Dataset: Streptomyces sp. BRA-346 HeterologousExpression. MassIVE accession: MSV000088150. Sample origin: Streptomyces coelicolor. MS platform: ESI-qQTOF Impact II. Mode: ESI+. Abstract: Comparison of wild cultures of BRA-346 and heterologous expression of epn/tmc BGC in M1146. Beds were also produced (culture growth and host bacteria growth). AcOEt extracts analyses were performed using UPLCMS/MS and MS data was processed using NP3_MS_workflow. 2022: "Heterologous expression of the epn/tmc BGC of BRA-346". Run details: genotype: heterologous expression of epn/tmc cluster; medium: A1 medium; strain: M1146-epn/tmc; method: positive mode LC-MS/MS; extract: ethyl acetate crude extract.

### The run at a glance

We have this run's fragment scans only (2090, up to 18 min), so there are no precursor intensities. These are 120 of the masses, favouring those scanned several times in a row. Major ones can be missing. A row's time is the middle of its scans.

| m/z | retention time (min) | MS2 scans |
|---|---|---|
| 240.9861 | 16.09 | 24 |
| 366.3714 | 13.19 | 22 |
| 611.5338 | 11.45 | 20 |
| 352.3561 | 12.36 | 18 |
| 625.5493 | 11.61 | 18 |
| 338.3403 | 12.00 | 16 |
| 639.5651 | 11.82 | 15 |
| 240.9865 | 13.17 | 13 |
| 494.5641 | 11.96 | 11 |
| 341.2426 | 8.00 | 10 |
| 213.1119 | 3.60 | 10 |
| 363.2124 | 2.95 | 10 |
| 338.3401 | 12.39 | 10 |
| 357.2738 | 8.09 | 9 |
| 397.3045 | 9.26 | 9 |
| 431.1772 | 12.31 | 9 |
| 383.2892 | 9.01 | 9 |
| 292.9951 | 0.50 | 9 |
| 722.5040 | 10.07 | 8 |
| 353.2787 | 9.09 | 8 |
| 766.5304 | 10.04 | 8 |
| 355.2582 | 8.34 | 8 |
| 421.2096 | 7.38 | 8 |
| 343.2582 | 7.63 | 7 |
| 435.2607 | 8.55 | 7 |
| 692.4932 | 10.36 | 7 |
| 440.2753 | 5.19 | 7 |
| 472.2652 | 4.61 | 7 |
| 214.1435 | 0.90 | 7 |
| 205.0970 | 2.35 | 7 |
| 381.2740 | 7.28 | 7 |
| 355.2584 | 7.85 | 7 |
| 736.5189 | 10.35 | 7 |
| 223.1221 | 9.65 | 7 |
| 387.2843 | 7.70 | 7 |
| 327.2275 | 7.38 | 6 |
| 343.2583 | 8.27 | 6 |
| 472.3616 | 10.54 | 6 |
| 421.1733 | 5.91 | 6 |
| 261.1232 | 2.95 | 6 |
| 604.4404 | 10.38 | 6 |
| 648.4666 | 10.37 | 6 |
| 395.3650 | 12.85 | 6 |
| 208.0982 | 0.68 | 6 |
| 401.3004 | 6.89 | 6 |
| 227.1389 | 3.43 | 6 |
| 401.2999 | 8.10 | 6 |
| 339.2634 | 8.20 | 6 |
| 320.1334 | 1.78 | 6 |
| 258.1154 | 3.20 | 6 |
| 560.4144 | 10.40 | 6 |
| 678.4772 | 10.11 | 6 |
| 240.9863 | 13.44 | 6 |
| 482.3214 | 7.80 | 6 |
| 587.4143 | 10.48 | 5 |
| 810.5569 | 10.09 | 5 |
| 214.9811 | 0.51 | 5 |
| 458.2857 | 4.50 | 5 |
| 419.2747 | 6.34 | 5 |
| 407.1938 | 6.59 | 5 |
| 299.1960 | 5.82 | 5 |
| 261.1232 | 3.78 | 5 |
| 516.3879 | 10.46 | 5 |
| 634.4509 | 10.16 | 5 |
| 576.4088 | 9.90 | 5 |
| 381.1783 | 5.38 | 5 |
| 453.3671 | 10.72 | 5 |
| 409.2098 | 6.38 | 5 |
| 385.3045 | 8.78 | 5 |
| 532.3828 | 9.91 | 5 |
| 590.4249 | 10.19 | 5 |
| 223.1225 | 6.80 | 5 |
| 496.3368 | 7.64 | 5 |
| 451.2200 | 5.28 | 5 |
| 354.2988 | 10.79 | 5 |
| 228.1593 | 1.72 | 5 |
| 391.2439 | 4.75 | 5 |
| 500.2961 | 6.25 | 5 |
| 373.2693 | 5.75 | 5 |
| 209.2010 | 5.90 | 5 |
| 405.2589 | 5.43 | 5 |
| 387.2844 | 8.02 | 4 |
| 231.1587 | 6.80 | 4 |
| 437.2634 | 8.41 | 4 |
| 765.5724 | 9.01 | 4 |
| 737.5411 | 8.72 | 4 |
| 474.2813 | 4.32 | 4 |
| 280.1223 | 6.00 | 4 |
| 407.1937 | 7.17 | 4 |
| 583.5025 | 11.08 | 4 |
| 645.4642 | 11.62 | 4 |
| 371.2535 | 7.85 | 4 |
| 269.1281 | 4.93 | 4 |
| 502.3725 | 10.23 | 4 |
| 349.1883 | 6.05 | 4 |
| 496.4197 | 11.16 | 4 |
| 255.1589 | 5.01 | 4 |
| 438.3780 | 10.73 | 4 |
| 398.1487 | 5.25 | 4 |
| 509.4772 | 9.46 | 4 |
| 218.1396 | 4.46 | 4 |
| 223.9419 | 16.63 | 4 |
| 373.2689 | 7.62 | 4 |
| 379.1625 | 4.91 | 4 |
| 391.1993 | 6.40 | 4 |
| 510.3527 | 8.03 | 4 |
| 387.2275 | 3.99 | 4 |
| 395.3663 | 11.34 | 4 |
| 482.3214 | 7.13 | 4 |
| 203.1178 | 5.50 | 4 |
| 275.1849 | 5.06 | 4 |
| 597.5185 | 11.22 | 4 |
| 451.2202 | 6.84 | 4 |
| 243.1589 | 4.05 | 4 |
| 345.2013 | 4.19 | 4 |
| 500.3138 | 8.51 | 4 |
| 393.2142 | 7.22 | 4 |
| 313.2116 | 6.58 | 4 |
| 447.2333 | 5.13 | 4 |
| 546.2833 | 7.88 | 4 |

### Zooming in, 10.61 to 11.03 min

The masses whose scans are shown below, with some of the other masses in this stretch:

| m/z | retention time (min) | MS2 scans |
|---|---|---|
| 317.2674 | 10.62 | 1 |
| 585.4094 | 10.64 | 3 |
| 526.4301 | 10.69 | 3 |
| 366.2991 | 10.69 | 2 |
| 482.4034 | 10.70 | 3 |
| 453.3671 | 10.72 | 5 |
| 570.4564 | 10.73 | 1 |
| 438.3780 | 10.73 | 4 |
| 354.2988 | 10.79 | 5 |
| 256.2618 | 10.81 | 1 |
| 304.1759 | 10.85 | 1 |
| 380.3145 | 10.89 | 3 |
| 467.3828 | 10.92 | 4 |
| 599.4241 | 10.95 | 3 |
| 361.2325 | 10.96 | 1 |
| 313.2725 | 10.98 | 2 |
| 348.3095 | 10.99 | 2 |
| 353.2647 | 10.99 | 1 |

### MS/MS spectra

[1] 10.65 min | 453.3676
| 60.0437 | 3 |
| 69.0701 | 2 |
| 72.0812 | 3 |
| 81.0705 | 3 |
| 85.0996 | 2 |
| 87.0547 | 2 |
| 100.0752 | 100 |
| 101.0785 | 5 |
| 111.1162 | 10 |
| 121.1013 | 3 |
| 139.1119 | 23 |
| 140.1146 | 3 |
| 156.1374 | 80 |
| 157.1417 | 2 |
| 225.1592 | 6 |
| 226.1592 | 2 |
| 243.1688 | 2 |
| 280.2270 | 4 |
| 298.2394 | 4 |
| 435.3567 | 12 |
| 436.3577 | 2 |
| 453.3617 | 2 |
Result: Best ion formula, uncertain: C26H49N2O4+. Confidence 0.68.
Fragment ions:
  100.0752 = C5H10NO+
  111.1162 = C8H15+
  139.1119 = C9H15O+
  156.1374 = C9H18NO+
  225.1592 = C12H21N2O2+
  280.2270 = C17H30NO2+
  435.3567 = C26H47N2O3+ (loss of H2O)

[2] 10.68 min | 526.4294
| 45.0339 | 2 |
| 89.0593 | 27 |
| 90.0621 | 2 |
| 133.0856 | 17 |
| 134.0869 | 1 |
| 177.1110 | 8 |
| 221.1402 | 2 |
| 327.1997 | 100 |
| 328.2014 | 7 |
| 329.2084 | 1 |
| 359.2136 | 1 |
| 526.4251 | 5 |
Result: C27H60NO8+; most likely C27H56O8 as [M+NH4]+. No structure assigned. Confidence 0.97. Class: Organooxygen compounds.
Fragment ions:
  327.1997 = C14H31O8+
  526.4251 = C27H60NO8+ precursor
Candidates for C27H56O8 [M+NH4]+, with the chance of each:
  CCCCCCCCCCCC(C)OCCOCCOCCOCCOCCOCCOCCO (in silico), p=0.07
  CCCCCCCCCCCCCOCCOCCOCCOCCOCCOCCOCCO, p=0.07
  not listed, p=0.86

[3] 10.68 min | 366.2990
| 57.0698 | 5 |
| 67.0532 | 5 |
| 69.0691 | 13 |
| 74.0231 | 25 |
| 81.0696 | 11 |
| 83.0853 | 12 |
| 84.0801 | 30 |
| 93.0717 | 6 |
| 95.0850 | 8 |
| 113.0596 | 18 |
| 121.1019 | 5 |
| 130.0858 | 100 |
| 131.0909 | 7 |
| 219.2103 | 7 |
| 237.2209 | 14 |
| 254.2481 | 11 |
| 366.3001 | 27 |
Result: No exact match. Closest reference: 3-hydroxyhexadecanoyl proline, CCCCCCCCCCCCCC(O)CC(=O)N1CCCC1C(=O)O ([M+H-H2O]+ 352.2846), shifted by +14.0157 (+CH2). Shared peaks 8, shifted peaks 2. That gives C22H40NO3+. Treat the relationship as a lead only.
Fragment ions:
  57.0698 = C4H9+
  67.0532 = C5H7+
  69.0691 = C5H9+
  81.0696 = C6H9+
  83.0853 = C6H11+
  84.0801 = C5H10N+
  95.0850 = C7H11+
  121.1019 = C9H13+
  130.0858 = C6H12NO2+
  219.2103 = C16H27+
  237.2209 = C16H29O+
  366.3001 = C22H40NO3+ precursor

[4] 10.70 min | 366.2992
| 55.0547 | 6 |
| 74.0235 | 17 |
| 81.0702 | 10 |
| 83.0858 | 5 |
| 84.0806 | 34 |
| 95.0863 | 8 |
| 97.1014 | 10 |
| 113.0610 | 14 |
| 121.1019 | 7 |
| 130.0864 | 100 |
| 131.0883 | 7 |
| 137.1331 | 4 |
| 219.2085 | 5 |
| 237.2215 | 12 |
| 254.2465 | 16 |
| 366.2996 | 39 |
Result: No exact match. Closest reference: FA 16:1 amide of leucine ([M+H]+ 368.3159), shifted by -2.0157 (-H2). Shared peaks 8, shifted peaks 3. Formula C22H39NO3, [M+H]+. Treat the relationship as a lead only.
Fragment ions:
  81.0702 = C6H9+
  83.0858 = C6H11+
  84.0806 = C5H10N+
  95.0863 = C7H11+
  97.1014 = C7H13+
  121.1019 = C9H13+
  130.0864 = C6H12NO2+
  137.1331 = C10H17+
  219.2085 = C16H27+
  237.2215 = C16H29O+
  366.2996 = C22H40NO3+ precursor

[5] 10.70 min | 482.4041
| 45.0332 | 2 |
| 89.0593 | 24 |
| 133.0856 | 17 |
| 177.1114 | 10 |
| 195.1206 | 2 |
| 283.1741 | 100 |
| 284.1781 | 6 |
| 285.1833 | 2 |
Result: C25H56NO7+; most likely C25H52O7 as [M+NH4]+. No structure assigned. Confidence 0.95.
Fragment ions:
  283.1741 = C12H27O7+

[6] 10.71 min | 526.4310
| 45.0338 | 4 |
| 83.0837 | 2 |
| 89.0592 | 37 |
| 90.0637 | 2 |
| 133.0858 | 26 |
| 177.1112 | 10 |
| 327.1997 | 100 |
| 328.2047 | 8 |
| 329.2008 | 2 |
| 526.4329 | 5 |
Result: C27H60NO8+; most likely C27H56O8 as [M+NH4]+. No structure assigned. Confidence 0.95. Class: Organooxygen compounds.
Fragment ions:
  45.0338 = C2H5O+
  327.1997 = C14H31O8+
  526.4329 = C27H60NO8+ precursor
Candidates for C27H56O8 [M+NH4]+, with the chance of each:
  CCCCCCCCCCCCCOCCOCCOCCOCCOCCOCCOCCO, p=0.19
  CCCCCCCCCCCC(C)OCCOCCOCCOCCOCCOCCOCCO (in silico), p=0.10
  not listed, p=0.71

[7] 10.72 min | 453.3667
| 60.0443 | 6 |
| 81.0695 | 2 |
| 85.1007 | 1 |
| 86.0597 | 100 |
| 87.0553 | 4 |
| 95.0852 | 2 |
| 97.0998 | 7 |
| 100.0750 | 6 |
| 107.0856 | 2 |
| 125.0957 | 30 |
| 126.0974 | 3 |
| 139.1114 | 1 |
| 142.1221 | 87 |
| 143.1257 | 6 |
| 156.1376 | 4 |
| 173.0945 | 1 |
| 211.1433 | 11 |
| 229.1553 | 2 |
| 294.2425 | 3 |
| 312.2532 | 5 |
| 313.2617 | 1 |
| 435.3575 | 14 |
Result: Ion formula C26H49N2O4+; adduct and structure open. Confidence 0.93.
Fragment ions:
  60.0443 = C2H6NO+
  86.0597 = C4H8NO+
  87.0553 = C3H7N2O+
  97.0998 = C7H13+
  100.0750 = C5H10NO+
  125.0957 = C8H13O+
  142.1221 = C8H16NO+
  156.1376 = C9H18NO+
  211.1433 = C11H19N2O2+
  312.2532 = C18H34NO3+
  435.3575 = C26H47N2O3+ (loss of H2O)

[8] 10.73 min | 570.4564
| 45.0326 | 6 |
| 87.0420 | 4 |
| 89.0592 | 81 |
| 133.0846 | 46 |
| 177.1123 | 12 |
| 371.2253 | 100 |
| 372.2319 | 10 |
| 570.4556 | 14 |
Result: C29H64NO9+; most likely C29H60O9 as [M+NH4]+. No structure assigned. Confidence 0.94.
Fragment ions:
  45.0326 = C2H5O+
  89.0592 = C4H9O2+
  133.0846 = C6H13O3+
  177.1123 = C8H17O4+
  371.2253 = C16H35O9+
  570.4556 = C29H64NO9+ precursor
Candidates for C29H60O9 [M+NH4]+, with the chance of each:
  CCCCCCCCCCCC(C)OCCOCCOCCOCCOCCOCCOCCOCCO, p=0.26
  CCCCCCCCCCCCCOCCOCCOCCOCCOCCOCCOCCOCCO, p=0.14
  CCCCCCCCCCC(CC)OCCOCCOCCOCCOCCOCCOCCOCCO (in silico), p=0.04
  CCCCCCC(CCCCCC)OCCOCCOCCOCCOCCOCCOCCOCCO (in silico), p=0.03
  not listed, p=0.53

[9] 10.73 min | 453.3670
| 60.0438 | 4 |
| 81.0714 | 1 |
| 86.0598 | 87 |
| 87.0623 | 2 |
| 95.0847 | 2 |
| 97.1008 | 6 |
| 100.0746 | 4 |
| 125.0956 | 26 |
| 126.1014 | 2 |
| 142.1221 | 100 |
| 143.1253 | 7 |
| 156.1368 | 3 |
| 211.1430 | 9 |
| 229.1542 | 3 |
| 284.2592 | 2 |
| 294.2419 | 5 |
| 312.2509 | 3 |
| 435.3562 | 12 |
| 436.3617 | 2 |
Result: Ion formula C26H49N2O4+; adduct and structure open. Confidence 0.93.
Fragment ions:
  86.0598 = C4H8NO+
  97.1008 = C7H13+
  100.0746 = C5H10NO+
  125.0956 = C8H13O+
  142.1221 = C8H16NO+
  211.1430 = C11H19N2O2+
  294.2419 = C18H32NO2+
  435.3562 = C26H47N2O3+ (loss of H2O)

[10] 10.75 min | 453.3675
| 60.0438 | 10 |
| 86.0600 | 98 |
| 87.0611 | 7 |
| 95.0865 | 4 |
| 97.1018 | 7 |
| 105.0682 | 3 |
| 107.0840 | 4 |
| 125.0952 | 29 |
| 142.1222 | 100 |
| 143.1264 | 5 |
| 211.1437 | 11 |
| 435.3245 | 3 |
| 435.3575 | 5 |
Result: Ion formula C26H49N2O4+; adduct and structure open. Confidence 0.93.
Fragment ions:
  60.0438 = C2H6NO+
  86.0600 = C4H8NO+
  97.1018 = C7H13+
  125.0952 = C8H13O+
  142.1222 = C8H16NO+
  211.1437 = C11H19N2O2+
  435.3575 = C26H47N2O3+ (loss of H2O)

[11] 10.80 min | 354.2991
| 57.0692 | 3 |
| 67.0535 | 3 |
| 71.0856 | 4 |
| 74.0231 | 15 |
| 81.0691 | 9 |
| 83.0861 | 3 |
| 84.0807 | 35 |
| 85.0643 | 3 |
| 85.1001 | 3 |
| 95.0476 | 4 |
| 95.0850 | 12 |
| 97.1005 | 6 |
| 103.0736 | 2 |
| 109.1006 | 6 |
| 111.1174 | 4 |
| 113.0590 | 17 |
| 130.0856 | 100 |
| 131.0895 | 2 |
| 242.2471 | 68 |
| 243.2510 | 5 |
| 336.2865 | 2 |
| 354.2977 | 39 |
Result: C21H40NO3+; most likely C21H39NO3 as [M+H]+. No structure assigned. Confidence 0.85.
Fragment ions:
  71.0856 = C5H11+
  74.0231 = C2H4NO2+
  81.0691 = C6H9+
  84.0807 = C5H10N+
  95.0850 = C7H11+
  97.1005 = C7H13+
  109.1006 = C8H13+
  111.1174 = C8H15+
  113.0590 = C6H9O2+
  130.0856 = C6H12NO2+
  242.2471 = C15H32NO+
  354.2977 = C21H40NO3+ precursor

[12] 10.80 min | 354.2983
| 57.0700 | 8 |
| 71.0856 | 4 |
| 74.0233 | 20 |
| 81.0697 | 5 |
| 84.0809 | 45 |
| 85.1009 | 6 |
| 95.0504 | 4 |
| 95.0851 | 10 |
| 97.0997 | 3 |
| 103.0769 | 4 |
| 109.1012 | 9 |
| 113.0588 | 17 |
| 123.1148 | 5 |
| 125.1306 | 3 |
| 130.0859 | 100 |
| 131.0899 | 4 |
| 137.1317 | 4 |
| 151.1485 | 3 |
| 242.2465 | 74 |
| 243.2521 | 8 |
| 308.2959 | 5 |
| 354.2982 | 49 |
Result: C21H40NO3+; most likely C21H39NO3 as [M+H]+. No structure assigned. Confidence 0.85. Class: Carboxylic acids and derivatives.
Fragment ions:
  57.0700 = C4H9+
  74.0233 = C2H4NO2+
  81.0697 = C6H9+
  84.0809 = C5H10N+
  85.1009 = C6H13+
  95.0851 = C7H11+
  109.1012 = C8H13+
  113.0588 = C6H9O2+
  130.0859 = C6H12NO2+
  137.1317 = C10H17+
  242.2465 = C15H32NO+
  308.2959 = C20H38NO+ (loss of CH2O2)
  354.2982 = C21H40NO3+ precursor

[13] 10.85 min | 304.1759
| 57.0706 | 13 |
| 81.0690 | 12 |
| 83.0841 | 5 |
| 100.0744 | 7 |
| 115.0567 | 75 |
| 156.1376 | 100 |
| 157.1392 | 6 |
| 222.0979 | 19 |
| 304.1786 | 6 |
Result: Low-mass fragments fit 57.0706 C4H9+. Candidate ion formulas, none certain: C15H30NOS2+ 0.11. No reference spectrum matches.

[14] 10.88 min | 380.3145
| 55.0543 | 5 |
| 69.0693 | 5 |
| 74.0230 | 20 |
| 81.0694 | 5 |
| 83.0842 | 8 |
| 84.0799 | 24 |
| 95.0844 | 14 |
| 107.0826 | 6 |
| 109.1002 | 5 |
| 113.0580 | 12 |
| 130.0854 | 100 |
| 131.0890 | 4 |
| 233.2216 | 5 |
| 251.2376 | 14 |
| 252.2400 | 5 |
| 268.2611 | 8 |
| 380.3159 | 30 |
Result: C23H42NO3+; most likely C23H41NO3 as [M+H]+. No structure assigned. Confidence 0.78. Class: Carboxylic acids and derivatives.
Fragment ions:
  55.0543 = C4H7+
  69.0693 = C5H9+
  74.0230 = C2H4NO2+
  81.0694 = C6H9+
  83.0842 = C6H11+
  84.0799 = C5H10N+
  95.0844 = C7H11+
  109.1002 = C8H13+
  113.0580 = C6H9O2+
  130.0854 = C6H12NO2+
  251.2376 = C17H31O+
  268.2611 = C17H34NO+
  380.3159 = C23H42NO3+ precursor

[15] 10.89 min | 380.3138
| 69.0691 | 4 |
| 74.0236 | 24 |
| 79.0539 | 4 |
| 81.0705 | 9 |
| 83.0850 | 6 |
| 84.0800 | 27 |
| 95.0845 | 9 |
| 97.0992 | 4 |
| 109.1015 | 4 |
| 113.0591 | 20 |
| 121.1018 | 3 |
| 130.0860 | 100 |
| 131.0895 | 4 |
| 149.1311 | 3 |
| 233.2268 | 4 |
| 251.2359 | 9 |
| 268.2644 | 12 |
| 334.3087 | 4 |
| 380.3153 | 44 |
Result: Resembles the [M+H]+ spectrum of FA 17:1 amide of leucine (m/z 382.3316); the precursor differs by -H2. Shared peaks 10, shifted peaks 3. That gives C23H41NO3 ([M+H]+). Treat the relationship as a lead only.
Fragment ions:
  79.0539 = C6H7+
  81.0705 = C6H9+
  83.0850 = C6H11+
  84.0800 = C5H10N+
  95.0845 = C7H11+
  109.1015 = C8H13+
  121.1018 = C9H13+
  130.0860 = C6H12NO2+
  149.1311 = C11H17+
  233.2268 = C17H29+
  251.2359 = C17H31O+
  380.3153 = C23H42NO3+ precursor

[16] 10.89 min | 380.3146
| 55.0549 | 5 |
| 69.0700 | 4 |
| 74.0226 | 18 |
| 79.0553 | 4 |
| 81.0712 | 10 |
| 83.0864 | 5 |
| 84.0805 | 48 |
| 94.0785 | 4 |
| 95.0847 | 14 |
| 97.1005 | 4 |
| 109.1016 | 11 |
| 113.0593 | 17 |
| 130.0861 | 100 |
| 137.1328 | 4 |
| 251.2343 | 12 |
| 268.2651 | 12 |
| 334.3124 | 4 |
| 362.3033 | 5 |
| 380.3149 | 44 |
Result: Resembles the [M+H]+ spectrum of FA 17:1 amide of leucine (m/z 382.3316); the precursor differs by -H2. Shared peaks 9, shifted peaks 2. Formula C23H41NO3, [M+H]+. The scaffold is a hypothesis.
Fragment ions:
  55.0549 = C4H7+
  69.0700 = C5H9+
  79.0553 = C6H7+
  81.0712 = C6H9+
  83.0864 = C6H11+
  84.0805 = C5H10N+
  95.0847 = C7H11+
  97.1005 = C7H13+
  109.1016 = C8H13+
  130.0861 = C6H12NO2+
  137.1328 = C10H17+
  251.2343 = C17H31O+
  380.3149 = C23H42NO3+ precursor

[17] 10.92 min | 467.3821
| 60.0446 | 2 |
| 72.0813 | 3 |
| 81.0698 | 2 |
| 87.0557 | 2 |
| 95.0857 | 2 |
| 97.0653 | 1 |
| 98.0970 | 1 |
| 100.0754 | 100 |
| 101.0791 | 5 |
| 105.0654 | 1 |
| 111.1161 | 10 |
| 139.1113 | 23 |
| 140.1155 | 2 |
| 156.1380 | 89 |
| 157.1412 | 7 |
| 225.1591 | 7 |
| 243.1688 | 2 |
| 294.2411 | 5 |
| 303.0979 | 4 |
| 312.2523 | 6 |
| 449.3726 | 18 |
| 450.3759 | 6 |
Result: Best ion formula, uncertain: C27H51N2O4+. Confidence 0.81. Class: Carboxylic acids and derivatives.
Fragment ions:
  100.0754 = C5H10NO+
  111.1161 = C8H15+
  139.1113 = C9H15O+
  156.1380 = C9H18NO+
  225.1591 = C12H21N2O2+
  294.2411 = C18H32NO2+
  312.2523 = C18H34NO3+
  449.3726 = C27H49N2O3+ (loss of H2O)

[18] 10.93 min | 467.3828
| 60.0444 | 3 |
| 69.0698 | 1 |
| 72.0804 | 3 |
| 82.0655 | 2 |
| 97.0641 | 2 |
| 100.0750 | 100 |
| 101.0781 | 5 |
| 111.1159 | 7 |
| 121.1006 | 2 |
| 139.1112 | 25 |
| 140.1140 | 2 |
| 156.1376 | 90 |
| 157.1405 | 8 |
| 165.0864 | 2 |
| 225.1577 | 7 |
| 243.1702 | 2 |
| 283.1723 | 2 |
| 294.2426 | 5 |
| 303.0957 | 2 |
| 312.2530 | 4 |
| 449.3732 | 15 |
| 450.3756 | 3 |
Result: Best ion formula, uncertain: C27H51N2O4+. Confidence 0.81.
Fragment ions:
  100.0750 = C5H10NO+
  111.1159 = C8H15+
  139.1112 = C9H15O+
  156.1376 = C9H18NO+
  225.1577 = C12H21N2O2+
  294.2426 = C18H32NO2+
  449.3732 = C27H49N2O3+ (loss of H2O)

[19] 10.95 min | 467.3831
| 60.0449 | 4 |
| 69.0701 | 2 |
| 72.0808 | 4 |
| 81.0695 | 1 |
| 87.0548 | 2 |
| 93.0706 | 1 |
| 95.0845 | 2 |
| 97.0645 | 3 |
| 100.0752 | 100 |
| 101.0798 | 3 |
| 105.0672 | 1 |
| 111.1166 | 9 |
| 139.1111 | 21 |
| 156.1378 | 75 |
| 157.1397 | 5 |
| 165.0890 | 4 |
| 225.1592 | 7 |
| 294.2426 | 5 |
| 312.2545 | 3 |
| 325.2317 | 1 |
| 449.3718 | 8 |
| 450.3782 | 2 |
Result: Best ion formula, uncertain: C27H51N2O4+. Confidence 0.81.
Fragment ions:
  60.0449 = C2H6NO+
  72.0808 = C4H10N+
  100.0752 = C5H10NO+
  111.1166 = C8H15+
  139.1111 = C9H15O+
  156.1378 = C9H18NO+
  225.1592 = C12H21N2O2+
  294.2426 = C18H32NO2+
  449.3718 = C27H49N2O3+ (loss of H2O)

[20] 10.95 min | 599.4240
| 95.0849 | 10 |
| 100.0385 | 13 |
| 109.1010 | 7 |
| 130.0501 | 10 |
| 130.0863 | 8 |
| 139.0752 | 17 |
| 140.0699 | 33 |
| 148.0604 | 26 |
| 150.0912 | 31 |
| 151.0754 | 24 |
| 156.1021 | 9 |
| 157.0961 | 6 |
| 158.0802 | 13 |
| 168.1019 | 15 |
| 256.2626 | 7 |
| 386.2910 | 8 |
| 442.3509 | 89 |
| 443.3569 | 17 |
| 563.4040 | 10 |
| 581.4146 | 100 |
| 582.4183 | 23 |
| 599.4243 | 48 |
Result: Neutral losses: H2O to 581.4146. Candidate ion formulas, none certain: C32H59N2O8+ 0.57. If right, neutral C32H58N2O8, [M+H]+. If C32H59N2O8+: fragment formulas: 581.4146 C32H57N2O7+, 563.4040 C32H55N2O6+, 442.3509 C25H48NO5+, 386.2910 C21H40NO5+, 256.2626 C16H34NO+, 168.1019 C9H14NO2+, 158.0802 C7H12NO3+, 157.0961 C7H13N2O2+, 156.1021 C8H14NO2+, 151.0754 C9H11O2+, 150.0912 C9H12NO+, 148.0604 C5H10NO4+, 140.0699 C7H10NO2+, 139.0752 C8H11O2+, 130.0863 C6H12NO2+, 130.0501 C5H8NO3+, 109.1010 C8H13+, 100.0385 C4H6NO2+, 95.0849 C7H11+. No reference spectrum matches.

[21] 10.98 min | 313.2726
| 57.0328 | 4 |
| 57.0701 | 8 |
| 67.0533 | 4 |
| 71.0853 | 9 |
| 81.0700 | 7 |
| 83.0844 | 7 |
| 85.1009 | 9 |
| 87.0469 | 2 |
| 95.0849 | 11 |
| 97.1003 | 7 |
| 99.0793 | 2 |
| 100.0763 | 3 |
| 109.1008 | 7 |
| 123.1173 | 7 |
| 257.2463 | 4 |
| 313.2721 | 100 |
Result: Ion formula C19H37O3+; adduct and structure open. Confidence 1.00.
Fragment ions:
  57.0328 = C3H5O+
  57.0701 = C4H9+
  67.0533 = C5H7+
  71.0853 = C5H11+
  81.0700 = C6H9+
  83.0844 = C6H11+
  85.1009 = C6H13+
  95.0849 = C7H11+
  97.1003 = C7H13+
  99.0793 = C6H11O+
  109.1008 = C8H13+
  123.1173 = C9H15+
  257.2463 = C16H33O2+ (loss of C3H4O)
  313.2721 = C19H37O3+ precursor

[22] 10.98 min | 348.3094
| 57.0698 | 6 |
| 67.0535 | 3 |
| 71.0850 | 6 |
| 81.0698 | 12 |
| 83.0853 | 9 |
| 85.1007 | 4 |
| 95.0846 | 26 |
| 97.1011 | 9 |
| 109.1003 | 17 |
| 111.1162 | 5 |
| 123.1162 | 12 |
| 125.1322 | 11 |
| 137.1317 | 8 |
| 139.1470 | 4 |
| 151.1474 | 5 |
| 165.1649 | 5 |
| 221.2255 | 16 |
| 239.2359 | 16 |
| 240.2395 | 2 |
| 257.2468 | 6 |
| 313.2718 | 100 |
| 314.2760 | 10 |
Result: [M+NH4]+ of C19H38O4. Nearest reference: MG 16:0; the fit is partial.
Fragment ions:
  71.0850 = C5H11+
  81.0698 = C6H9+
  83.0853 = C6H11+
  85.1007 = C6H13+
  95.0846 = C7H11+
  97.1011 = C7H13+
  109.1003 = C8H13+
  123.1162 = C9H15+
  137.1317 = C10H17+
  165.1649 = C12H21+
  221.2255 = C16H29+
  239.2359 = C16H31O+
  257.2468 = C16H33O2+ (loss of C3H9NO2)
  313.2718 = C19H37O3+ (loss of H2O + NH3)

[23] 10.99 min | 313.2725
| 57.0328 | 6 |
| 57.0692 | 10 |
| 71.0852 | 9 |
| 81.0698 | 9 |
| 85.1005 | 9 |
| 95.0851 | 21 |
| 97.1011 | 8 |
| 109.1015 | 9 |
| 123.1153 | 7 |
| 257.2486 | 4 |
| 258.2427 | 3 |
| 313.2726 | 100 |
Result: Appears at about the same time as scan 22, and together they fit one molecule, C19H38O4, as [M+NH4]+ there and [M+H-H2O]+ here. So this ion is probably C19H37O3+.
Fragment ions:
  57.0328 = C3H5O+
  57.0692 = C4H9+
  71.0852 = C5H11+
  81.0698 = C6H9+
  85.1005 = C6H13+
  95.0851 = C7H11+
  97.1011 = C7H13+
  109.1015 = C8H13+
  123.1153 = C9H15+
  257.2486 = C16H33O2+ (loss of C3H4O)
  313.2726 = C19H37O3+ precursor

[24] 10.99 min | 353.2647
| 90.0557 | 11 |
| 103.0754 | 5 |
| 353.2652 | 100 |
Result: Comes out with scan 22, and the two masses fit one molecule, C19H38O4, as [M+NH4]+ there and [M+Na]+ here. The ion is then C19H38NaO4+.

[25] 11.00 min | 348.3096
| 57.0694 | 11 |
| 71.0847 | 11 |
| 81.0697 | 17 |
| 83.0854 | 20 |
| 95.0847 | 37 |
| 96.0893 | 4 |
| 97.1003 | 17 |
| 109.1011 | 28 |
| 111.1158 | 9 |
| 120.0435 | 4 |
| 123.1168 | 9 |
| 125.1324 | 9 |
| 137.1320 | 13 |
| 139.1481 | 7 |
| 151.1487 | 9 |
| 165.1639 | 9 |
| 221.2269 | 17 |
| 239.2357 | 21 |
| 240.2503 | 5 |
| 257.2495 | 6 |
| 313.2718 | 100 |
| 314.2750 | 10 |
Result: Tentative: MG 16:0 (C19H38O4, [M+NH4]+).
Fragment ions:
  71.0847 = C5H11+
  81.0697 = C6H9+
  83.0854 = C6H11+
  95.0847 = C7H11+
  97.1003 = C7H13+
  109.1011 = C8H13+
  123.1168 = C9H15+
  137.1320 = C10H17+
  165.1639 = C12H21+
  221.2269 = C16H29+
  239.2357 = C16H31O+
  257.2495 = C16H33O2+ (loss of C3H9NO2)
  313.2718 = C19H37O3+ (loss of H2O + NH3)

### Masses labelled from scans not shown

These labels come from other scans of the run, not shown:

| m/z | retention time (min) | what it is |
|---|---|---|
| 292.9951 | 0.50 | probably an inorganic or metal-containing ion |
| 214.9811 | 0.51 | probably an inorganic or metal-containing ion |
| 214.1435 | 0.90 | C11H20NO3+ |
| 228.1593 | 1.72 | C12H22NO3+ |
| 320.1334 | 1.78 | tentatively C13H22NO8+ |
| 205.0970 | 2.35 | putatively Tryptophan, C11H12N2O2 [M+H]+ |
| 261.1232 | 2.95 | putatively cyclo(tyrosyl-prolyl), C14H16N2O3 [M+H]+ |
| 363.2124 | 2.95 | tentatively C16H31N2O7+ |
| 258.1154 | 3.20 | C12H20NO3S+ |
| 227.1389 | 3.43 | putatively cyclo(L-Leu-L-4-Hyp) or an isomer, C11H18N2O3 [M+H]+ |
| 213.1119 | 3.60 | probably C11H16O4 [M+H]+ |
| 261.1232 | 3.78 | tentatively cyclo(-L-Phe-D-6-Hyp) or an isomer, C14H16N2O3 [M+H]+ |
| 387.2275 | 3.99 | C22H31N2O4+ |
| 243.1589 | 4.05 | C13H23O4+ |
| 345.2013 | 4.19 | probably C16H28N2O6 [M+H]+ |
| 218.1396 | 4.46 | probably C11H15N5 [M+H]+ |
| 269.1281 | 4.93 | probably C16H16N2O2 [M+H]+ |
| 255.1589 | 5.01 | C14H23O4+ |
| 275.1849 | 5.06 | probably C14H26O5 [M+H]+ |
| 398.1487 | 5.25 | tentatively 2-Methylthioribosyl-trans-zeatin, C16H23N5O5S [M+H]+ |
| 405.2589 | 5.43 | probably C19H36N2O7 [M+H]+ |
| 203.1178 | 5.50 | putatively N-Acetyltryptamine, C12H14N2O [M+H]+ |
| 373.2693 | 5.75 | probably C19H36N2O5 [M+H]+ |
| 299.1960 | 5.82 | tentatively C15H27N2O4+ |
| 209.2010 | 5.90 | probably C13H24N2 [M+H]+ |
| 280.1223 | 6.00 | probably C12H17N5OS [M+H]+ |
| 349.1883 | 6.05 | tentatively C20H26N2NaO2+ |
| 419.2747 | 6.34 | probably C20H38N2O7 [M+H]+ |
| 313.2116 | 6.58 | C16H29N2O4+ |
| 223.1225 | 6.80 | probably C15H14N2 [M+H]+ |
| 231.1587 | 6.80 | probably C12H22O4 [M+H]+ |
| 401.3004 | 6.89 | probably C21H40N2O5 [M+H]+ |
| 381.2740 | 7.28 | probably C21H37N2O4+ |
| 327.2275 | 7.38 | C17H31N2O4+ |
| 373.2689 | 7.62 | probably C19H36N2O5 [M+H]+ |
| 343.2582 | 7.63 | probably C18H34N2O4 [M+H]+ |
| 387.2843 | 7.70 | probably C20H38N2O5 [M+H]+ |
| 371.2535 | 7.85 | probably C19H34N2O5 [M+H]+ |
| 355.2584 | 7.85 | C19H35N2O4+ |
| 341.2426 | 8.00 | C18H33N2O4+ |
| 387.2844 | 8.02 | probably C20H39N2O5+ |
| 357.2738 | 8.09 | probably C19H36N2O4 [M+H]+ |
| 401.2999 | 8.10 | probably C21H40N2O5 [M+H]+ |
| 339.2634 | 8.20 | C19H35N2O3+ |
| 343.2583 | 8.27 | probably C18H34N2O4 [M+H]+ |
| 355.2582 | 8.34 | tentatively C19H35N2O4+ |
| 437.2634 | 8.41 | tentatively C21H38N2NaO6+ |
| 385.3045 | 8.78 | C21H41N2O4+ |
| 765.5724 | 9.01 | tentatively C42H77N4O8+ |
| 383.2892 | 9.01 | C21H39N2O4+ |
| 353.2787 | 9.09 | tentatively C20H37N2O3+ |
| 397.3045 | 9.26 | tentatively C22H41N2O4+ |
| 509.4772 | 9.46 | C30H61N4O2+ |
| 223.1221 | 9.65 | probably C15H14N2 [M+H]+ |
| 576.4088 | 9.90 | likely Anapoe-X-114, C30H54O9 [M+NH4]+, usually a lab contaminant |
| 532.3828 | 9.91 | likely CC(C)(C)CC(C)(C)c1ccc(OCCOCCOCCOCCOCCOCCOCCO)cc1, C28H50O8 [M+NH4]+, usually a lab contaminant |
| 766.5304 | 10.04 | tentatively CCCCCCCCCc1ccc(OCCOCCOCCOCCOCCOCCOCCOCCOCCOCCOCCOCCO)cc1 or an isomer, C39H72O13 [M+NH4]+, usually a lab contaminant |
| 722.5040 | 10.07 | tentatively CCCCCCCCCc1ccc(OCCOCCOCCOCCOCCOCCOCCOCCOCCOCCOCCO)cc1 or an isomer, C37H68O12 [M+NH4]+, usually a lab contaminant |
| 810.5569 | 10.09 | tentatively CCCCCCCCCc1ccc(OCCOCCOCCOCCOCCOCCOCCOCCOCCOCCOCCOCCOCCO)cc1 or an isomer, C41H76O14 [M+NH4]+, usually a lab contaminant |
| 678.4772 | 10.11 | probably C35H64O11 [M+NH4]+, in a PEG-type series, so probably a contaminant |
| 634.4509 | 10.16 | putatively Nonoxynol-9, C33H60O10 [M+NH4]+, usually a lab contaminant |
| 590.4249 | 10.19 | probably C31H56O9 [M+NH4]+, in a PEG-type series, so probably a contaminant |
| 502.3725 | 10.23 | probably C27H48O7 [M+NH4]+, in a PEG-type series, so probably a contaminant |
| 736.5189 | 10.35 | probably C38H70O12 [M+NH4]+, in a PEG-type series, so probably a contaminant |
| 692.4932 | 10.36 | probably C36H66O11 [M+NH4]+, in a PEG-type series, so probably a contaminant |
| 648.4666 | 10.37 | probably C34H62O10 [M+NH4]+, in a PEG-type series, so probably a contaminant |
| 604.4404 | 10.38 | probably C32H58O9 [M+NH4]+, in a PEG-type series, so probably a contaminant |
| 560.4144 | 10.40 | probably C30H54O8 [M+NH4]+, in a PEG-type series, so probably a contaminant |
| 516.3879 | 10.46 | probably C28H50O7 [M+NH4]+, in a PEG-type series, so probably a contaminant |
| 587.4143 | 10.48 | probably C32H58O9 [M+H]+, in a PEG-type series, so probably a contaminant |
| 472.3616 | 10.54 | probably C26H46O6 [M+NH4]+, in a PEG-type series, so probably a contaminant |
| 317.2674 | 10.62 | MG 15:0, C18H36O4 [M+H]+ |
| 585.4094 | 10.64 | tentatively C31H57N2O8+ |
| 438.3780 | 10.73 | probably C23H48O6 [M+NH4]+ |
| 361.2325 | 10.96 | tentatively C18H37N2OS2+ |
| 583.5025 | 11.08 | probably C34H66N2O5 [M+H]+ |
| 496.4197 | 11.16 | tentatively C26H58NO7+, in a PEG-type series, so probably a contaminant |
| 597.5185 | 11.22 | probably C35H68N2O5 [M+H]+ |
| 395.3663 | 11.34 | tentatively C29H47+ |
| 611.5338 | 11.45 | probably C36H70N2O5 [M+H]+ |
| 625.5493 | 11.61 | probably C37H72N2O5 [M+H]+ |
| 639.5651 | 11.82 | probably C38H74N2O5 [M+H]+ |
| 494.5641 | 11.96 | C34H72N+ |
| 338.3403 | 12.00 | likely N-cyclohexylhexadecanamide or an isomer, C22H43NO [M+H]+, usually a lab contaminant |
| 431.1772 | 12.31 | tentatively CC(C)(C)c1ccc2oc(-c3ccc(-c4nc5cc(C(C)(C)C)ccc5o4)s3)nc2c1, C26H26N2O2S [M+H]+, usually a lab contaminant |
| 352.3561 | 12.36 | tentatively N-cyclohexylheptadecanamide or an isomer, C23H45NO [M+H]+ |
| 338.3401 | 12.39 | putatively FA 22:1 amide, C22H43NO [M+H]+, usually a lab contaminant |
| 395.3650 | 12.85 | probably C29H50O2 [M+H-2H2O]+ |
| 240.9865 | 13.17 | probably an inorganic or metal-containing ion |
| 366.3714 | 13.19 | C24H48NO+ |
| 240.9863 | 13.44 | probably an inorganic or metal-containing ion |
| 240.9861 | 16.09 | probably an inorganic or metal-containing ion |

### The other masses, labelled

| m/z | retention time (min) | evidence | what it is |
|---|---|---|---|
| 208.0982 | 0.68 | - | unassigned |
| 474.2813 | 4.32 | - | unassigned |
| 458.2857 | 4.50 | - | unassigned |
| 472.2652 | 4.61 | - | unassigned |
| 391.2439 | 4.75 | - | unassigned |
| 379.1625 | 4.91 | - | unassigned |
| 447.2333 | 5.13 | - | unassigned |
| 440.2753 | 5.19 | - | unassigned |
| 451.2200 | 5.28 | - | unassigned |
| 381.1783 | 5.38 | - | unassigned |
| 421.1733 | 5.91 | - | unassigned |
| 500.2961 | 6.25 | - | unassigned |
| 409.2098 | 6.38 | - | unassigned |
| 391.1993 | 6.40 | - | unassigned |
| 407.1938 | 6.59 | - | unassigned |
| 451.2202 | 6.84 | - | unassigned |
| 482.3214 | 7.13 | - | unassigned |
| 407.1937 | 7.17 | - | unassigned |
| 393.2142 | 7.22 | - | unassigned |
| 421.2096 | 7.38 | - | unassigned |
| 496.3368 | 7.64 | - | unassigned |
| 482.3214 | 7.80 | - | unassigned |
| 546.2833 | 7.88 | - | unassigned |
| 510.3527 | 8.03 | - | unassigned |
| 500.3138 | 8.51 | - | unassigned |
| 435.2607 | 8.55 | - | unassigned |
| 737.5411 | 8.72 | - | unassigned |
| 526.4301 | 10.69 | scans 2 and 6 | probably C27H56O8 [M+NH4]+ |
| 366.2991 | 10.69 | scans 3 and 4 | probably C22H39NO3 [M+H]+ |
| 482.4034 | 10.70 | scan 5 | probably C25H52O7 [M+NH4]+ |
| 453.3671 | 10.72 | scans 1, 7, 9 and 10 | tentatively C26H49N2O4+ |
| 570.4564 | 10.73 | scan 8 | probably C29H60O9 [M+NH4]+ |
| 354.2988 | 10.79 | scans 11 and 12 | probably C21H39NO3 [M+H]+ |
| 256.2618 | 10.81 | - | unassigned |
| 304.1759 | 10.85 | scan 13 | unassigned |
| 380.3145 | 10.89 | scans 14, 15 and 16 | probably C23H41NO3 [M+H]+ |
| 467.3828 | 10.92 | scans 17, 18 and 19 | tentatively C27H51N2O4+ |
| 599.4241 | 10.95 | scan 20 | unassigned |
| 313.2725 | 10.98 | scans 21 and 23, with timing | probably [M+H-H2O]+ of the molecule that gives 348.3095 (tentatively MG 16:0 or an isomer) |
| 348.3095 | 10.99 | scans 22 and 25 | tentatively MG 16:0 or an isomer, C19H38O4 [M+NH4]+ |
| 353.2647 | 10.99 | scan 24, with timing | probably [M+Na]+ of the molecule that gives 348.3095 (tentatively MG 16:0 or an isomer) |
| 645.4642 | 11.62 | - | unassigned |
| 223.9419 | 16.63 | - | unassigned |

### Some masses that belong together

- At 10.99 min, 3 masses probably come from one molecule, tentatively MG 16:0 or an isomer (C19H38O4): 348.3095 [M+NH4]+, 353.2647 [M+Na]+ and 313.2725 [M+H-H2O]+.